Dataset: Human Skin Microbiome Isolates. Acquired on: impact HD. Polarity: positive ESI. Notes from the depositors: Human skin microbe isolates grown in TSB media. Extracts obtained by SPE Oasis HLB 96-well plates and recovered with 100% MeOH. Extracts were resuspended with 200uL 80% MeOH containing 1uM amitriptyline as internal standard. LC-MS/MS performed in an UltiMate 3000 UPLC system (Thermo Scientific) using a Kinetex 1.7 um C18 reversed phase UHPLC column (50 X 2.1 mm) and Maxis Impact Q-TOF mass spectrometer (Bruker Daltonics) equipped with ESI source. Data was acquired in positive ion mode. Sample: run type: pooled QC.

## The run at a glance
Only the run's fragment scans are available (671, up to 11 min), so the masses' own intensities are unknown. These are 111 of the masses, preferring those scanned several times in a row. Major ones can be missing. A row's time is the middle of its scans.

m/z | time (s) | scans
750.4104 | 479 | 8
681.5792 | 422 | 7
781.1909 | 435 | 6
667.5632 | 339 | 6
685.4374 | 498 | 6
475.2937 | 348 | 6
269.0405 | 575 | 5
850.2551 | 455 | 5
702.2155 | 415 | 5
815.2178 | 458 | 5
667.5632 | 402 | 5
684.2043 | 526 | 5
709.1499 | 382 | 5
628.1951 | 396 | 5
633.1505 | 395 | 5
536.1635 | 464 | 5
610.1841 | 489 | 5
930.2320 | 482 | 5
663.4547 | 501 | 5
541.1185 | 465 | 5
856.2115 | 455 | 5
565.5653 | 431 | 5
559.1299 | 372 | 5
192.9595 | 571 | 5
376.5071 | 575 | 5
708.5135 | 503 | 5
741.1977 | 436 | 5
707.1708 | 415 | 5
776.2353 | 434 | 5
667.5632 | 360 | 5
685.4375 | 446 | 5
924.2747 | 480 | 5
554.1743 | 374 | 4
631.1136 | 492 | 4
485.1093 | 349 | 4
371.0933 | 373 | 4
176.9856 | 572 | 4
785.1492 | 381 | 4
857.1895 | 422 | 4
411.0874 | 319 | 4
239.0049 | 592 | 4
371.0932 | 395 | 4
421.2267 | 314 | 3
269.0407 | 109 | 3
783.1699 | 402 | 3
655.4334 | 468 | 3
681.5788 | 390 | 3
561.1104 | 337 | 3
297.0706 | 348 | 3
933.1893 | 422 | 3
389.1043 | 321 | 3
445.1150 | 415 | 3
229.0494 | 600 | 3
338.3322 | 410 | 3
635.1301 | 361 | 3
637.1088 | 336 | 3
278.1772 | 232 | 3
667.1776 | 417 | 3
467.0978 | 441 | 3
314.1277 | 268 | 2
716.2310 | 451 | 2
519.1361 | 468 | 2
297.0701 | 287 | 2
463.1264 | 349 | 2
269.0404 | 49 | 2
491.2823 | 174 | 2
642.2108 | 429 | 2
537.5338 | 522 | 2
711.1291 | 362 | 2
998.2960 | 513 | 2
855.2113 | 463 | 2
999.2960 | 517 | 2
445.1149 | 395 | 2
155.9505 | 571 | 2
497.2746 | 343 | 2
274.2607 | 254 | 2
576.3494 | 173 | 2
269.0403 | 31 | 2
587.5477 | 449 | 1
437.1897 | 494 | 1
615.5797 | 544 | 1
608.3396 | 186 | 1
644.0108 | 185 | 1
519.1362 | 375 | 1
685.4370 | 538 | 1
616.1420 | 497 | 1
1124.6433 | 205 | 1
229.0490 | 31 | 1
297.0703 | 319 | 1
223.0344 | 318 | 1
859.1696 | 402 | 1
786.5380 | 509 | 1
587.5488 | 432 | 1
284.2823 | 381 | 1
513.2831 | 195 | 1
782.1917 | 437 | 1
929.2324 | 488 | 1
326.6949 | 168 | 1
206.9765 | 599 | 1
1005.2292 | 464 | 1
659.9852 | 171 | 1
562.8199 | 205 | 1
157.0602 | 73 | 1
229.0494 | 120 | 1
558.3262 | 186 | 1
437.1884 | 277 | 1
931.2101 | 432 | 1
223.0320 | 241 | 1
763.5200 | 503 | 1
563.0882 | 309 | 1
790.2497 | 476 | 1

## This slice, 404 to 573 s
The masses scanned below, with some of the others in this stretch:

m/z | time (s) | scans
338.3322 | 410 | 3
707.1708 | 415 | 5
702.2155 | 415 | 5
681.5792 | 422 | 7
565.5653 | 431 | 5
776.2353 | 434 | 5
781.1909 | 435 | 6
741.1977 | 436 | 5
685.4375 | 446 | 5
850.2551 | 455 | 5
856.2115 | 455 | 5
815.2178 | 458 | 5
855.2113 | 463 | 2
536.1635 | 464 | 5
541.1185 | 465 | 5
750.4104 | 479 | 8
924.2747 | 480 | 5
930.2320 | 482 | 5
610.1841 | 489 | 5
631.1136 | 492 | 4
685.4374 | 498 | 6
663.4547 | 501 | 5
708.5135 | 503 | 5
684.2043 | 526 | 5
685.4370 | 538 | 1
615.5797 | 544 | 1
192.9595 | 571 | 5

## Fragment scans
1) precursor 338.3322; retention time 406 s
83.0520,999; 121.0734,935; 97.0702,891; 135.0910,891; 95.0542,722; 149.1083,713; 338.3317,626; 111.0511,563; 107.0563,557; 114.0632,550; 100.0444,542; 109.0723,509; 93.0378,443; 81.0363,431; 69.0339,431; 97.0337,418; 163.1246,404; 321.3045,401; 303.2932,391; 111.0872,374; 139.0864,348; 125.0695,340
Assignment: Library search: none. No confident formula. Mass differences fit NH3 to 321.3045. By mass alone: 69.0339 C4H5O+.

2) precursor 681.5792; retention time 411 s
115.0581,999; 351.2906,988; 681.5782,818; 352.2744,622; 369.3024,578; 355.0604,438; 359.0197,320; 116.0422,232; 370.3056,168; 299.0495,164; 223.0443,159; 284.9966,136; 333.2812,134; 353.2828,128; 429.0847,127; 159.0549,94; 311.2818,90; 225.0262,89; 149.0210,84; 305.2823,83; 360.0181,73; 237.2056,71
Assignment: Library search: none. No confident formula. By mass alone: 159.0549 C9H7N2O+.

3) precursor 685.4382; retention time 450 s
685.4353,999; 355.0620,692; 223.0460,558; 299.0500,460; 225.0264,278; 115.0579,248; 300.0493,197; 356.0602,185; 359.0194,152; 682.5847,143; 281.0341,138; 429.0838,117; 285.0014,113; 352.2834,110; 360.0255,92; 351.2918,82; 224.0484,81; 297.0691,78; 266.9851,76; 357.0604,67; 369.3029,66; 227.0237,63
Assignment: The ion is C42H63NaO4P+. This ion alone may not settle the call.

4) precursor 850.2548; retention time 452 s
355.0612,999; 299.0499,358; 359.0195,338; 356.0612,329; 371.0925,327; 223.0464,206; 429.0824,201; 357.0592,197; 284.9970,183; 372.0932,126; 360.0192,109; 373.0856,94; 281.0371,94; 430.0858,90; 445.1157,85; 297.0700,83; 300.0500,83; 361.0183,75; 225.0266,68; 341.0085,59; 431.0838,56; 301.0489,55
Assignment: Best ion formula, uncertain: C42H44NO18+. This ion alone may not settle the call.
Peak formulas, by exact mass: 284.9970: C6H7NO12+• | 300.0500: C15H10NO6+ | 356.0612: C14H14NO10+ | 357.0592: C18H13O8+ | 360.0192: C12H10NO12+ | 361.0183: C16H9O10+ | 371.0925: C23H15O5+ | 429.0824: C21H17O10+

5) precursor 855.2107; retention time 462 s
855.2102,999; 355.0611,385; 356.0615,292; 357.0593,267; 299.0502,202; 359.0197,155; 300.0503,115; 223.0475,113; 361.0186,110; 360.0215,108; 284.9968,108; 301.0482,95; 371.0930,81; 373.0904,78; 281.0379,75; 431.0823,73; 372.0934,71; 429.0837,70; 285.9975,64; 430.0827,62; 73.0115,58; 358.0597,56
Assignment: Best ion formula, uncertain: C42H40NaO18+. A better scan would help confirm this.
Peak formulas, by exact mass: 301.0482: C17H10NaO4+ | 361.0186: C16H9O10+ | 373.0904: C17H18NaO8+ | 429.0837: C12H22NaO15+ | 855.2102: C42H40NaO18+ precursor

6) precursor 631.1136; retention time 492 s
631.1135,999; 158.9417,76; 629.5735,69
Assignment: Reads as inorganic or metal-containing ion. A better scan would help confirm this.

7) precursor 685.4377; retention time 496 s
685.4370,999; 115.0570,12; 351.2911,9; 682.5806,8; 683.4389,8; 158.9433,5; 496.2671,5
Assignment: Best ion formula, uncertain: C42H63NaO4P+. This ion alone may not settle the call.

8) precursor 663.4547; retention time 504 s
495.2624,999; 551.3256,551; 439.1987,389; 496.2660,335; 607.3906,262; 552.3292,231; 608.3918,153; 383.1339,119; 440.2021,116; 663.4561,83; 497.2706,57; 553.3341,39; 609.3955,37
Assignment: The ion is C42H64O4P+. A better scan would help confirm this.

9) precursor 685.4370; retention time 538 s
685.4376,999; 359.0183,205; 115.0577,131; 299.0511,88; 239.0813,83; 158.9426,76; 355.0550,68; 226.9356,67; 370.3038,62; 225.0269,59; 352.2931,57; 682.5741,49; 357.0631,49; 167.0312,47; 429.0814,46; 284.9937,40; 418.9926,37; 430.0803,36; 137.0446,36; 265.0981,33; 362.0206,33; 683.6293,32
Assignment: Best ion formula, uncertain: C42H63NaO4P+. This ion alone may not settle the call.

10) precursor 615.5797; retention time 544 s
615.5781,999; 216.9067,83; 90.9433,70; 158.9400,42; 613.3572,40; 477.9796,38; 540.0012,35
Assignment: Reads as inorganic or metal-containing ion.

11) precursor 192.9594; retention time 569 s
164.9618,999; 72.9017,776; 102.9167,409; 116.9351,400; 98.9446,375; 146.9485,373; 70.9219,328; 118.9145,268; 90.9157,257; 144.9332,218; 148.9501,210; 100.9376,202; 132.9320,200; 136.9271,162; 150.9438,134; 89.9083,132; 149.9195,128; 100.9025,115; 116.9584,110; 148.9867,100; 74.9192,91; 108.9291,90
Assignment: Reads as inorganic or metal-containing ion.

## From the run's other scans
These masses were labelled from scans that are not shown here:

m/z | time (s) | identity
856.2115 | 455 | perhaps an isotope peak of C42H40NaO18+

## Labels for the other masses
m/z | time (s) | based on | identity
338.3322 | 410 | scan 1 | unassigned
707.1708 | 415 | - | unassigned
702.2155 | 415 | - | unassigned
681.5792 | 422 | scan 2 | unassigned
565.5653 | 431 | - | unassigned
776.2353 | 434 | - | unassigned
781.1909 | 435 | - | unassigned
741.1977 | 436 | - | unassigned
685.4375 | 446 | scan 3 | probably C42H63NaO4P+
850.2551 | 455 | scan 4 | tentatively C42H44NO18+
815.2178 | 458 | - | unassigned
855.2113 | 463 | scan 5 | tentatively C42H40NaO18+
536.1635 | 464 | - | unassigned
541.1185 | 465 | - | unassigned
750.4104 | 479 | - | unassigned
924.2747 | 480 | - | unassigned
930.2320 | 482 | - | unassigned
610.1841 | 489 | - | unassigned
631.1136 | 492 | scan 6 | probably an inorganic or metal-containing ion
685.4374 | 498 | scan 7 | tentatively C42H63NaO4P+
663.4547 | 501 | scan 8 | probably C42H64O4P+
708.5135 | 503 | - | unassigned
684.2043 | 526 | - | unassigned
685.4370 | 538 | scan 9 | tentatively C42H63NaO4P+
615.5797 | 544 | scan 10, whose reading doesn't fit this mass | unassigned
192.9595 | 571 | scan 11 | probably an inorganic or metal-containing ion